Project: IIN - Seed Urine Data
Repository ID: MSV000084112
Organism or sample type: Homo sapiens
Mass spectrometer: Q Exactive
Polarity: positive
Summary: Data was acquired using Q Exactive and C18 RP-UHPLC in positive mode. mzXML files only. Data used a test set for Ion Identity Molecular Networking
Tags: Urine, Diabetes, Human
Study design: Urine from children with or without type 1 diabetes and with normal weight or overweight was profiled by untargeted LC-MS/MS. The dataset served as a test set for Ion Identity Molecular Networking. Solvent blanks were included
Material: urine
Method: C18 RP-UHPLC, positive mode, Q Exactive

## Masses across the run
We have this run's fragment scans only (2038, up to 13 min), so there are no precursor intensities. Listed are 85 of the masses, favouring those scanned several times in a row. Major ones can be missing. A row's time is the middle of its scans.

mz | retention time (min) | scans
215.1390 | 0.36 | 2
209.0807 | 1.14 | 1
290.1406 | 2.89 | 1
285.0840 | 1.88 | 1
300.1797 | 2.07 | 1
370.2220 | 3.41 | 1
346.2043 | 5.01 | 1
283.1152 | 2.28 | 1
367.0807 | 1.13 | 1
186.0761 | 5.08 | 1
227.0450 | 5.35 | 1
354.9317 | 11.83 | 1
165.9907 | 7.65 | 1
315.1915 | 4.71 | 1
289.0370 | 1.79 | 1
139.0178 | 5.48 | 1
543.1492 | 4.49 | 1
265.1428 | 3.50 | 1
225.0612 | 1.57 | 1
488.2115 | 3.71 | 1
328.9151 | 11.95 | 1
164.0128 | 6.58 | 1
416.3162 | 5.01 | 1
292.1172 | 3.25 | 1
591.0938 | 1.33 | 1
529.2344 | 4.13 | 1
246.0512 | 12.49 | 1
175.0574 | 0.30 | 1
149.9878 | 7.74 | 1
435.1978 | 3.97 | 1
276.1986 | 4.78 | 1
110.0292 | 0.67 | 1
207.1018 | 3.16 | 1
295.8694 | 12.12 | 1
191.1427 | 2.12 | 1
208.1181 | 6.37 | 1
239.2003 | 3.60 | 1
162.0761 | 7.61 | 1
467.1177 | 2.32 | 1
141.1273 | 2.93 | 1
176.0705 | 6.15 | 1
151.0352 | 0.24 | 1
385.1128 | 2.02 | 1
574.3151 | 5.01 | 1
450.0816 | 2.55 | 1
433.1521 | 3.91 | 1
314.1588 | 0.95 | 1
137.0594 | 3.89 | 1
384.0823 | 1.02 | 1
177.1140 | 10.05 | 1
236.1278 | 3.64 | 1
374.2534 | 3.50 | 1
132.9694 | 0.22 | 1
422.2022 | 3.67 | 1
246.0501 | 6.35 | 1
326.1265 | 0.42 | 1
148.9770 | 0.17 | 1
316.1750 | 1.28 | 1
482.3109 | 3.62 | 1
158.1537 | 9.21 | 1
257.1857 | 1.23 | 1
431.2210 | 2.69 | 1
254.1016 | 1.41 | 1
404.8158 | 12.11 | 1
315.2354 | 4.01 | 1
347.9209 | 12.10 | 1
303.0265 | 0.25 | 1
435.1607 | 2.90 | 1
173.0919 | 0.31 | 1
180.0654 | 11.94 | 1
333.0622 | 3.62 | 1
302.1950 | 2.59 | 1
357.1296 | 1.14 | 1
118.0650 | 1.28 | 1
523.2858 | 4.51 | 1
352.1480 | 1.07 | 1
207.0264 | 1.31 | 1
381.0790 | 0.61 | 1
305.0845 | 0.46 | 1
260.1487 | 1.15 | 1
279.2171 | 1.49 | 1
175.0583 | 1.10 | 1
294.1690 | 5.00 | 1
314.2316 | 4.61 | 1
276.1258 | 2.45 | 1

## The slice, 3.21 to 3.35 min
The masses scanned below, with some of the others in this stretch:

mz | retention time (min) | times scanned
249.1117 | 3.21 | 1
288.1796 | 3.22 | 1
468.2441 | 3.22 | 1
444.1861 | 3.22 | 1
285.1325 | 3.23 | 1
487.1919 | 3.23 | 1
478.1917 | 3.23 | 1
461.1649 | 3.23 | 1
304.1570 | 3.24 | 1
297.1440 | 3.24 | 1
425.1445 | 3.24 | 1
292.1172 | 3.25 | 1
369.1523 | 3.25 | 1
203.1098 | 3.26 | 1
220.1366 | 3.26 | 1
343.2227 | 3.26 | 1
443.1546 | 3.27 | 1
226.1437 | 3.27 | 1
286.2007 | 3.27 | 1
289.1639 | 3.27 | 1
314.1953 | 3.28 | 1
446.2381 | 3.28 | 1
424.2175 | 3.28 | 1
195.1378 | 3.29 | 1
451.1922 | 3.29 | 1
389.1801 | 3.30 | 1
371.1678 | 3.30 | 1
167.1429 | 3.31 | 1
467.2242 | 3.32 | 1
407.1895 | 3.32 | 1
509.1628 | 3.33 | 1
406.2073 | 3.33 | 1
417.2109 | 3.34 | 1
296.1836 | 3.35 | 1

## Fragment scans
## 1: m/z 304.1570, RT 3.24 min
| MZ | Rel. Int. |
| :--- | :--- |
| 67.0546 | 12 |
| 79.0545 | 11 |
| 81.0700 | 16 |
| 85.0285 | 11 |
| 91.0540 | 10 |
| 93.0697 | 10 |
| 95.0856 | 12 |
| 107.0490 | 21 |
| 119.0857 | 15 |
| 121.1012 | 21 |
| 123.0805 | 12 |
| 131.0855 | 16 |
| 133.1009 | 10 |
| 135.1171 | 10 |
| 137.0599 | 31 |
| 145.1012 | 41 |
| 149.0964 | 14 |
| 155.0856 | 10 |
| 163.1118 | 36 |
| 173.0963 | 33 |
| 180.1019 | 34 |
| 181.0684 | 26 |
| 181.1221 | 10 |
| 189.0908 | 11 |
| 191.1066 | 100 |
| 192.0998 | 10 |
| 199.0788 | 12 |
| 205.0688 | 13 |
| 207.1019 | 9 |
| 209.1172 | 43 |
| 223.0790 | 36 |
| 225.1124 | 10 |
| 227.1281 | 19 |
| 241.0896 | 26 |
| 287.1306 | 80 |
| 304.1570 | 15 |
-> Level 4: C14H26NO4S+.
Annotated peaks: 67.0546 C5H7+; 79.0545 C6H7+; 81.0700 C6H9+; 85.0285 C4H5O2+; 91.0540 C7H7+; 93.0697 C7H9+; 95.0856 C7H11+; 107.0490 C7H7O+; 119.0857 C9H11+; 121.1012 C9H13+; 123.0805 C8H11O+; 131.0855 C10H11+; 133.1009 C10H13+; 135.1171 C10H15+; 137.0599 C8H9O2+; 145.1012 C11H13+; 149.0964 C10H13O+; 155.0856 C12H11+; 163.1118 C11H15O+; 173.0963 C12H13O+; 180.1019 C10H14NO2+; 181.1221 C11H17O2+; 189.0908 C12H13O2+; 191.1066 C12H15O2+; 199.0788 C10H15O2S+; 205.0688 C12H13OS+; 207.1019 C12H15O3+; 209.1172 C12H17O3+; 223.0790 C12H15O2S+; 225.1124 C12H17O4+; 227.1281 C12H19O4+ (C2H7NS lost); 241.0896 C12H17O3S+; 287.1306 C14H23O4S+ (NH3 lost); 304.1570 precursor

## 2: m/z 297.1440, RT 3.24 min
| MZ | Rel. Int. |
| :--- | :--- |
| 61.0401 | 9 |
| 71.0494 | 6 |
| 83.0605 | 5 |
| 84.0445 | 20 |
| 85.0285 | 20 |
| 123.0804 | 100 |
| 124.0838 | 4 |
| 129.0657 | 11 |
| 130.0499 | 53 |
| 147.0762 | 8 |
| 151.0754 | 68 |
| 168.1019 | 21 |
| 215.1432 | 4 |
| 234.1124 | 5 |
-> Level 3: related to the [M+H]+ ion of a known compound, CC=CC=CC(=O)NC(CCC(N)=O)C(=O)O, with +C3H4O (+56.0262 Da). So [M+H]+ of C14H20N2O5. Treat the relationship as a lead only.
Annotated peaks: 71.0494 C4H7O+; 83.0605 C4H7N2+; 84.0445 C4H6NO+; 85.0285 C4H5O2+; 123.0804 C8H11O+; 129.0657 C5H9N2O2+; 130.0499 C5H8NO3+; 147.0762 C5H11N2O3+; 151.0754 C9H11O2+; 168.1019 C9H14NO2+

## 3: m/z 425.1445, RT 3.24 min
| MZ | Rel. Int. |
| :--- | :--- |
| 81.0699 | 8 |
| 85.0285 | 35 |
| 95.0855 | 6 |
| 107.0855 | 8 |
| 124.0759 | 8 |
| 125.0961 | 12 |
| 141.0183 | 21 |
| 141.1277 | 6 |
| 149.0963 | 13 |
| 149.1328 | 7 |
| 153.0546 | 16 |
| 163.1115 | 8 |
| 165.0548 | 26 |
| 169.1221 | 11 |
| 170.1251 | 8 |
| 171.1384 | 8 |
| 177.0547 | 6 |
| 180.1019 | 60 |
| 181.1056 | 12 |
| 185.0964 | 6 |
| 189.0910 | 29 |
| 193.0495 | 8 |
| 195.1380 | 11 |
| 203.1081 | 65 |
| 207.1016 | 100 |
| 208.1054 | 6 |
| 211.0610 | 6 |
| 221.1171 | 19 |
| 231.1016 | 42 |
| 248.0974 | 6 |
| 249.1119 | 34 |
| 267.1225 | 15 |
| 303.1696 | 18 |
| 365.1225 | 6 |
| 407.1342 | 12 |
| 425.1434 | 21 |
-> Ion formula C20H25O10+; adduct and structure open.
Annotated peaks: 81.0699 C6H9+; 85.0285 C4H5O2+; 95.0855 C7H11+; 107.0855 C8H11+; 125.0961 C8H13O+; 141.0183 C6H5O4+; 141.1277 C9H17O+; 149.0963 C10H13O+; 149.1328 C11H17+; 153.0546 C8H9O3+; 163.1115 C11H15O+; 165.0548 C9H9O3+; 169.1221 C10H17O2+; 171.1384 C10H19O2+; 177.0547 C10H9O3+; 185.0964 C13H13O+; 189.0910 C12H13O2+; 193.0495 C10H9O4+; 195.1380 C12H19O2+; 207.1016 C12H15O3+; 211.0610 C10H11O5+; 221.1171 C13H17O3+; 231.1016 C14H15O3+; 249.1119 C14H17O4+; 267.1225 C14H19O5+; 365.1225 C18H21O8+ (C2H4O2 lost); 407.1342 C20H23O9+ (H2O lost); 425.1434 precursor

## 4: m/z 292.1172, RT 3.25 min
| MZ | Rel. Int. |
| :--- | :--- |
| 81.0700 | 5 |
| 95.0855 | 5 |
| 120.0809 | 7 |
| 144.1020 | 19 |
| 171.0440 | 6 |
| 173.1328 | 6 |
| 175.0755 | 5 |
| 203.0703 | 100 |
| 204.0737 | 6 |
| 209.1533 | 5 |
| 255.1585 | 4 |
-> Ion C15H18NO5+, likely [M+H]+ of C15H17NO5; structure open.
Annotated peaks: 81.0700 C6H9+; 95.0855 C7H11+; 120.0809 C8H10N+; 144.1020 C7H14NO2+; 171.0440 C11H7O2+; 173.1328 C13H17+; 175.0755 C11H11O2+; 203.0703 C12H11O3+ (C3H7NO2 lost)

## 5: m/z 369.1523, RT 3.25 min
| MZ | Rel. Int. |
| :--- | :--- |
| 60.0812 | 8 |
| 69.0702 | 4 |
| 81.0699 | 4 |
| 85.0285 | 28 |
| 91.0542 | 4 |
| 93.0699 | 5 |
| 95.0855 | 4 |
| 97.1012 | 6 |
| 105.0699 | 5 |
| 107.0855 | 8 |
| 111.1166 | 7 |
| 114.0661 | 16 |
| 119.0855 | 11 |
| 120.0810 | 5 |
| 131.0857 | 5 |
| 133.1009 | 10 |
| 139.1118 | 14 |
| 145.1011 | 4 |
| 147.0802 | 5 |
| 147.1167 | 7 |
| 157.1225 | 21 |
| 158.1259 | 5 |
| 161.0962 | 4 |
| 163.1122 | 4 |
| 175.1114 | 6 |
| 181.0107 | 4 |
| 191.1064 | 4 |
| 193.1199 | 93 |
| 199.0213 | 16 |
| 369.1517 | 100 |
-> Ion C16H26NaO8+, likely [M+Na]+ of C16H26O8; structure open.
Annotated peaks: 69.0702 C5H9+; 81.0699 C6H9+; 85.0285 C4H5O2+; 91.0542 C7H7+; 93.0699 C7H9+; 95.0855 C7H11+; 97.1012 C7H13+; 105.0699 C8H9+; 107.0855 C8H11+; 111.1166 C8H15+; 119.0855 C9H11+; 131.0857 C10H11+; 133.1009 C10H13+; 139.1118 C9H15O+; 145.1011 C11H13+; 147.0802 C10H11O+; 147.1167 C11H15+; 157.1225 C9H17O2+; 161.0962 C11H13O+; 163.1122 C11H15O+; 175.1114 C12H15O+; 181.0107 C6H6NaO5+; 191.1064 C12H15O2+; 193.1199 C10H18NaO2+; 199.0213 C6H8NaO6+; 369.1517 precursor

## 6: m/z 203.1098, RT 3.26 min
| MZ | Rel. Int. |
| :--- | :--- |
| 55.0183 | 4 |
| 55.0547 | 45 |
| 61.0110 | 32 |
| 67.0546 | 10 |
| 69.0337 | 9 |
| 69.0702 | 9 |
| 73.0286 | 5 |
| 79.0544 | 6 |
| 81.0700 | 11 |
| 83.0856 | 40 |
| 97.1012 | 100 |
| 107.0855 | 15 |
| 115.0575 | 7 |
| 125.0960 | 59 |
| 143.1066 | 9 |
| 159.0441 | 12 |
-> Ion formula C10H19O2S+; adduct and structure open.
Annotated peaks: 55.0183 C3H3O+; 55.0547 C4H7+; 61.0110 C2H5S+; 67.0546 C5H7+; 69.0337 C4H5O+; 69.0702 C5H9+; 73.0286 C3H5O2+; 79.0544 C6H7+; 81.0700 C6H9+; 83.0856 C6H11+; 97.1012 C7H13+; 107.0855 C8H11+; 115.0575 C6H11S+ (C4H8O2 lost); 125.0960 C8H13O+ (C2H6OS lost); 143.1066 C8H15O2+ (C2H4S lost)

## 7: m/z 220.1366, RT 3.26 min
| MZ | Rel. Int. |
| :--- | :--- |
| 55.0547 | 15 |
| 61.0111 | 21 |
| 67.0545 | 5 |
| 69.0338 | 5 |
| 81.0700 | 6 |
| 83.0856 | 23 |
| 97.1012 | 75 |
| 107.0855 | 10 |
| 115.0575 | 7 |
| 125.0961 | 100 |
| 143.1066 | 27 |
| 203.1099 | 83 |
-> Ion formula C10H22NO2S+; adduct and structure open. Likely class: Lactones.
Annotated peaks: 55.0547 C4H7+; 61.0111 C2H5S+; 67.0545 C5H7+; 69.0338 C4H5O+; 81.0700 C6H9+; 83.0856 C6H11+; 97.1012 C7H13+; 107.0855 C8H11+; 115.0575 C6H11S+; 125.0961 C8H13O+; 143.1066 C8H15O2+ (C2H7NS lost); 203.1099 C10H19O2S+ (NH3 lost)

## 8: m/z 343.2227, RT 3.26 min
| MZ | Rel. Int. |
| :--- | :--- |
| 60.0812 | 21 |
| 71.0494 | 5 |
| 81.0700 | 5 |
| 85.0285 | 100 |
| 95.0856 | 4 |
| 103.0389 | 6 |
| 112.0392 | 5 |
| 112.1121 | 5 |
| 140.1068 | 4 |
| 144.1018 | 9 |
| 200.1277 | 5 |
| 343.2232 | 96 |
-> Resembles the [M+H]+ spectrum of CAR 8:1 (m/z 286.2013); the precursor differs by +C2H3NO. Likely C17H30N2O5, observed as [M+H]+. The link is tentative.
Annotated peaks: 60.0812 C3H10N+; 85.0285 C4H5O2+; 112.0392 C5H6NO2+; 144.1018 C7H14NO2+; 200.1277 C10H18NO3+; 343.2232 precursor

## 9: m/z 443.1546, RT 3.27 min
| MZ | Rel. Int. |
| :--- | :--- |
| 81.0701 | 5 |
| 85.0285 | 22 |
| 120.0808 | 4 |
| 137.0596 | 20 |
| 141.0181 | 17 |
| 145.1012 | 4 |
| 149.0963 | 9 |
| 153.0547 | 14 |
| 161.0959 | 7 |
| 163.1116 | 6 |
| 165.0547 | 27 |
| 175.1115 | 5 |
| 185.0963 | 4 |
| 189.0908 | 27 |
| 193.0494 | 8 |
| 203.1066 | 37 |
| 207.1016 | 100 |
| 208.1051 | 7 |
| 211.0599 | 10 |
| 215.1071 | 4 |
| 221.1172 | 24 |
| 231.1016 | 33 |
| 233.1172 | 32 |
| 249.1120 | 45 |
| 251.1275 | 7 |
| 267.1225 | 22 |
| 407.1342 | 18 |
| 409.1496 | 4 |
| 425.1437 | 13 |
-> Ion formula C20H27O11+; adduct and structure open.
Annotated peaks: 81.0701 C6H9+; 85.0285 C4H5O2+; 137.0596 C8H9O2+; 141.0181 C6H5O4+; 145.1012 C11H13+; 149.0963 C10H13O+; 153.0547 C8H9O3+; 161.0959 C11H13O+; 163.1116 C11H15O+; 165.0547 C9H9O3+; 175.1115 C12H15O+; 185.0963 C13H13O+; 189.0908 C12H13O2+; 193.0494 C10H9O4+; 203.1066 C13H15O2+; 207.1016 C12H15O3+; 211.0599 C10H11O5+; 215.1071 C14H15O2+; 221.1172 C13H17O3+; 231.1016 C14H15O3+; 233.1172 C14H17O3+; 249.1120 C14H17O4+; 251.1275 C14H19O4+; 267.1225 C14H19O5+; 407.1342 C20H23O9+ (2 H2O lost); 425.1437 C20H25O10+ (H2O lost)

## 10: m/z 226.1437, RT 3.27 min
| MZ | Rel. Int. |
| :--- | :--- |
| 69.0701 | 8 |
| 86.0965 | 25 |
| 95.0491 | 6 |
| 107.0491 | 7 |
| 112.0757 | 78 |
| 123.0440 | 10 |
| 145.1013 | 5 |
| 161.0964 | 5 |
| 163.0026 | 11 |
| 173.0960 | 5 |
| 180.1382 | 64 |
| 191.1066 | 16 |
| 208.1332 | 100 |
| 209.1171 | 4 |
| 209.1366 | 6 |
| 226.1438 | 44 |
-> Ion C12H20NO3+, likely [M+H]+ of C12H19NO3; structure open.
Annotated peaks: 69.0701 C5H9+; 86.0965 C5H12N+; 95.0491 C6H7O+; 107.0491 C7H7O+; 112.0757 C6H10NO+; 123.0440 C7H7O2+; 145.1013 C11H13+; 161.0964 C11H13O+; 173.0960 C12H13O+ (2 H2O + NH3 lost); 180.1382 C11H18NO+ (CH2O2 lost); 191.1066 C12H15O2+ (H2O + NH3 lost); 208.1332 C12H18NO2+ (H2O lost); 209.1171 C12H17O3+ (NH3 lost); 226.1438 precursor

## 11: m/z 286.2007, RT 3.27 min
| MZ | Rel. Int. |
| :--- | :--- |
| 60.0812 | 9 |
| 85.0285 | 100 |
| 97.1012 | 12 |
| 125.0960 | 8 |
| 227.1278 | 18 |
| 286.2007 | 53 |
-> Ion formula C15H28NO4+; adduct and structure open. Likely class: Fatty Acyls.
Annotated peaks: 60.0812 C3H10N+; 85.0285 C4H5O2+; 97.1012 C7H13+; 125.0960 C8H13O+; 227.1278 C12H19O4+ (C3H9N lost); 286.2007 precursor

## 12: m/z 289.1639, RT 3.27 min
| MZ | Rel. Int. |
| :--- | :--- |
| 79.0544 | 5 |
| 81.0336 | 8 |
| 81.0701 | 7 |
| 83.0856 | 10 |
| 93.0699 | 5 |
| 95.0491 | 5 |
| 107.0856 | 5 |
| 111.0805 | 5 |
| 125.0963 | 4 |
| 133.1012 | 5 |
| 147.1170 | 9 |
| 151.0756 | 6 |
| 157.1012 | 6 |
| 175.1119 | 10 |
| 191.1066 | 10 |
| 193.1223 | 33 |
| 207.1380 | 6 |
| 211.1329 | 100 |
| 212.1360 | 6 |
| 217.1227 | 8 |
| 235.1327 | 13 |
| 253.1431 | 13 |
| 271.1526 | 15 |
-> Ion C14H25O6+, likely [M+H]+ of C14H24O6; structure open.
Annotated peaks: 79.0544 C6H7+; 81.0336 C5H5O+; 81.0701 C6H9+; 83.0856 C6H11+; 93.0699 C7H9+; 95.0491 C6H7O+; 107.0856 C8H11+; 111.0805 C7H11O+; 125.0963 C8H13O+; 133.1012 C10H13+; 147.1170 C11H15+; 151.0756 C9H11O2+; 157.1012 C12H13+; 175.1119 C12H15O+; 191.1066 C12H15O2+; 193.1223 C12H17O2+; 207.1380 C13H19O2+; 211.1329 C12H19O3+ (C2H6O3 lost); 217.1227 C14H17O2+; 235.1327 C14H19O3+ (3 H2O lost); 253.1431 C14H21O4+ (2 H2O lost)

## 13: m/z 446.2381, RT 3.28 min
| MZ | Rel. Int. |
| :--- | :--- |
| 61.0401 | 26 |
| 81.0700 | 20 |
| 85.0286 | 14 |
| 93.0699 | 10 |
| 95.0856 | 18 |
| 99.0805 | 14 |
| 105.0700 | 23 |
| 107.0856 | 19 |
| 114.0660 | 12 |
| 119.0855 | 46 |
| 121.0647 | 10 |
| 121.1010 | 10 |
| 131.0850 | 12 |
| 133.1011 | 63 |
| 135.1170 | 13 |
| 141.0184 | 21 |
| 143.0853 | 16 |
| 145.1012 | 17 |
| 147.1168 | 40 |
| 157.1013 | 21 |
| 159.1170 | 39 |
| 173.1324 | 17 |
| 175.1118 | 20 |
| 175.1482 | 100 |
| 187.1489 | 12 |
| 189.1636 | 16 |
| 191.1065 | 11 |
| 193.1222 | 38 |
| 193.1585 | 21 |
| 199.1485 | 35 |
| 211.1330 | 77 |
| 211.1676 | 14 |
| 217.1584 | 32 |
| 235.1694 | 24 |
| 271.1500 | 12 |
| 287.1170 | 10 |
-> Ion C21H36NO9+, likely [M+NH4]+ of C21H32O9; structure open.
Annotated peaks: 81.0700 C6H9+; 85.0286 C4H5O2+; 93.0699 C7H9+; 95.0856 C7H11+; 99.0805 C6H11O+; 105.0700 C8H9+; 107.0856 C8H11+; 119.0855 C9H11+; 121.0647 C8H9O+; 121.1010 C9H13+; 131.0850 C10H11+; 133.1011 C10H13+; 135.1170 C10H15+; 141.0184 C6H5O4+; 143.0853 C11H11+; 145.1012 C11H13+; 147.1168 C11H15+; 157.1013 C12H13+; 159.1170 C12H15+; 173.1324 C13H17+; 175.1118 C12H15O+; 175.1482 C13H19+; 187.1489 C14H19+; 189.1636 C14H21+; 191.1065 C12H15O2+; 193.1222 C12H17O2+; 193.1585 C13H21O+; 199.1485 C15H19+; 211.1330 C12H19O3+; 217.1584 C15H21O+; 235.1694 C15H23O2+

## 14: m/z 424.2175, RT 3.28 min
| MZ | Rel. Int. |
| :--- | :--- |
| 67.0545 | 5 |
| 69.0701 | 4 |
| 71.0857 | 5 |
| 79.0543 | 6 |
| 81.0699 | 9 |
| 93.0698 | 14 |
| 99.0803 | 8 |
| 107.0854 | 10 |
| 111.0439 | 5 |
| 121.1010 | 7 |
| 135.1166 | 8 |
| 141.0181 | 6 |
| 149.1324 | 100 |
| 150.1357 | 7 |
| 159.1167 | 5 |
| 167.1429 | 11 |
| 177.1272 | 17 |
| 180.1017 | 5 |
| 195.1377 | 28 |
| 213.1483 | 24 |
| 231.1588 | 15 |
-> Ion C18H34NO10+, likely [M+NH4]+ of C18H30O10; structure open.
Annotated peaks: 67.0545 C5H7+; 69.0701 C5H9+; 71.0857 C5H11+; 79.0543 C6H7+; 81.0699 C6H9+; 93.0698 C7H9+; 99.0803 C6H11O+; 107.0854 C8H11+; 111.0439 C6H7O2+; 121.1010 C9H13+; 135.1166 C10H15+; 141.0181 C6H5O4+; 149.1324 C11H17+; 159.1167 C12H15+; 167.1429 C11H19O+; 177.1272 C12H17O+; 180.1017 C10H14NO2+; 195.1377 C12H19O2+; 213.1483 C12H21O3+; 231.1588 C12H23O4+

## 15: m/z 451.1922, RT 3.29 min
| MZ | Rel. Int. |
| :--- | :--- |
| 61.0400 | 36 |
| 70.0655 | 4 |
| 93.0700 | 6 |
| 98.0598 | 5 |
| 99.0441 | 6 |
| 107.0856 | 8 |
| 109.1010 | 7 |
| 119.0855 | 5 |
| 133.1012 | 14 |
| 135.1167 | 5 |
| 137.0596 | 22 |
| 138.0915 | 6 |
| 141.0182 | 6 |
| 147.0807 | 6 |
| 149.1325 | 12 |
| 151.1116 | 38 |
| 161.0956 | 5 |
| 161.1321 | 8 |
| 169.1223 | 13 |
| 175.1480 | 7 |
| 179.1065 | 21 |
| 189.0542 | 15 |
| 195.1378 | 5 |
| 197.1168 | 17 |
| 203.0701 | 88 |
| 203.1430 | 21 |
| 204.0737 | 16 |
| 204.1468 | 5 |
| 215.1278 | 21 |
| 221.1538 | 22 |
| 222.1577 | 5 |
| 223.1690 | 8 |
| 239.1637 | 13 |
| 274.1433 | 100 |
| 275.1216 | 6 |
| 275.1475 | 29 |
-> Appears at about the same time as scan 13, and together they fit one molecule, C21H32O9, as [M+NH4]+ there and [M+Na]+ here. So this ion is probably C21H32NaO9+.
Annotated peaks: 93.0700 C7H9+; 99.0441 C5H7O2+; 107.0856 C8H11+; 109.1010 C8H13+; 119.0855 C9H11+; 133.1012 C10H13+; 135.1167 C10H15+; 137.0596 C8H9O2+; 141.0182 C6H5O4+; 147.0807 C10H11O+; 149.1325 C11H17+; 151.1116 C10H15O+; 161.0956 C11H13O+; 161.1321 C12H17+; 169.1223 C10H17O2+; 175.1480 C13H19+; 179.1065 C11H15O2+; 189.0542 C11H9O3+; 195.1378 C12H19O2+; 197.1168 C11H17O3+; 203.0701 C12H11O3+; 203.1430 C14H19O+; 215.1278 C11H19O4+; 221.1538 C14H21O2+; 223.1690 C14H23O2+; 239.1637 C14H23O3+

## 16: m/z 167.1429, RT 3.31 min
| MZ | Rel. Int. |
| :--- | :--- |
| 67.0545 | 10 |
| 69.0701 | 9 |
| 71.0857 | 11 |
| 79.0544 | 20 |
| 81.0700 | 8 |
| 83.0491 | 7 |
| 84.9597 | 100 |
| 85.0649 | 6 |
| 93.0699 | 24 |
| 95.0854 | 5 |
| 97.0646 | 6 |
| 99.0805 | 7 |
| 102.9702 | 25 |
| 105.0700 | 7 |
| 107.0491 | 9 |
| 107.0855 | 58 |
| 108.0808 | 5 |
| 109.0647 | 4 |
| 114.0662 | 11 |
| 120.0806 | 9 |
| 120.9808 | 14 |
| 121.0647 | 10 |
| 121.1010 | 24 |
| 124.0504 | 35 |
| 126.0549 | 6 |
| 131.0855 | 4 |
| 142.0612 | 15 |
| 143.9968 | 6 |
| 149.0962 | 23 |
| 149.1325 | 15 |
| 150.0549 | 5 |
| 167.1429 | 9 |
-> Ion formula C11H19O+; adduct and structure open.

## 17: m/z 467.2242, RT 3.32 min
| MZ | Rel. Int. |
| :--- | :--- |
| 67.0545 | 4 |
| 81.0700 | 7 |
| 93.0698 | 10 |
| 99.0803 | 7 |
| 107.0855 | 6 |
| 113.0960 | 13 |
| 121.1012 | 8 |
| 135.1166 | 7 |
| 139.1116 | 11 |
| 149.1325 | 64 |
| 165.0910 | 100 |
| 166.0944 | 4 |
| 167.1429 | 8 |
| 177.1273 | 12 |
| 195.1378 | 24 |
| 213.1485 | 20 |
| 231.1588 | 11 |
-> Ion formula probably C19H35N2O11+.
Annotated peaks: 67.0545 C5H7+; 81.0700 C6H9+; 93.0698 C7H9+; 99.0803 C6H11O+; 107.0855 C8H11+; 113.0960 C7H13O+; 121.1012 C9H13+; 135.1166 C10H15+; 139.1116 C9H15O+; 149.1325 C11H17+; 165.0910 C10H13O2+; 167.1429 C11H19O+; 177.1273 C12H17O+; 195.1378 C12H19O2+; 213.1485 C12H21O3+; 231.1588 C12H23O4+

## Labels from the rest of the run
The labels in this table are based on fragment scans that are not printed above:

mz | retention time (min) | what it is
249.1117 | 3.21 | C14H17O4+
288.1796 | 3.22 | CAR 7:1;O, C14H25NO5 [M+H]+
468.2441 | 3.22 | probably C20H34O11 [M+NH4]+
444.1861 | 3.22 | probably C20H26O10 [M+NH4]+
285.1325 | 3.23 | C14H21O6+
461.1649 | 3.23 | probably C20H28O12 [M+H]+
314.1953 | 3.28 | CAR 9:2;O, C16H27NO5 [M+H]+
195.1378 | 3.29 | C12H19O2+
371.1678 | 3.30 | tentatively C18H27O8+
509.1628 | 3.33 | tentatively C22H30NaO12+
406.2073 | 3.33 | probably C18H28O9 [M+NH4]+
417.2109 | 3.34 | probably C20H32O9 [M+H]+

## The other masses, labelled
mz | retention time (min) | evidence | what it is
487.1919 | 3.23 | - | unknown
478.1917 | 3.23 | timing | probably [M+NH4]+ of the molecule that gives 461.1649 (C20H28O12)
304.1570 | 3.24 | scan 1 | C14H26NO4S+
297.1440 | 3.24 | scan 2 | probably C14H20N2O5 [M+H]+
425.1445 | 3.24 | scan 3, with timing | probably [M+H-2H2O]+ of the molecule that gives 461.1649 (C20H28O12)
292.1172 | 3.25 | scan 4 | probably C15H17NO5 [M+H]+
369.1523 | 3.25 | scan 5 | probably C16H26O8 [M+Na]+
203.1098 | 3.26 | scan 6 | C10H19O2S+
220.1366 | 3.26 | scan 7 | C10H22NO2S+
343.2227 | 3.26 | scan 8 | probably C17H30N2O5 [M+H]+
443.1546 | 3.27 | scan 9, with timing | probably [M+H-H2O]+ of the molecule that gives 461.1649 (C20H28O12)
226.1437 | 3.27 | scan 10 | probably C12H19NO3 [M+H]+
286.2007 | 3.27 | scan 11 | C15H28NO4+
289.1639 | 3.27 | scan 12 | probably C14H24O6 [M+H]+
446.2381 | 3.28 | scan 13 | probably C21H32O9 [M+NH4]+
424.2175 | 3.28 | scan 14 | probably C18H30O10 [M+NH4]+
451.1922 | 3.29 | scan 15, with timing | probably [M+Na]+ of the molecule that gives 446.2381 (C21H32O9)
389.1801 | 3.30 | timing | probably [M+H-H2O]+ of the molecule that gives 424.2175 (C18H30O10)
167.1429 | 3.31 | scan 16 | probably C11H19O+
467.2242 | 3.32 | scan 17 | tentatively C19H35N2O11+
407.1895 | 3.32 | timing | probably [M+H]+ of the molecule that gives 424.2175 (C18H30O10)
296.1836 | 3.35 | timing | probably [M+H-H2O]+ of the molecule that gives 314.1953 (CAR 9:2;O)

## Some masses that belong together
- At 3.23 min, 4 masses probably come from one molecule, C20H28O12: 461.1649 [M+H]+, 478.1917 [M+NH4]+, 443.1546 [M+H-H2O]+ and 425.1445 [M+H-2H2O]+.
- At 3.28 min, 2 masses probably come from one molecule, CAR 9:2;O (C16H27NO5): 314.1953 [M+H]+ and 296.1836 [M+H-H2O]+.
- At 3.28 min, 2 masses probably come from one molecule, C21H32O9: 446.2381 [M+NH4]+ and 451.1922 [M+Na]+.
- At 3.28 min, 3 masses probably come from one molecule, C18H30O10: 424.2175 [M+NH4]+, 407.1895 [M+H]+ and 389.1801 [M+H-H2O]+.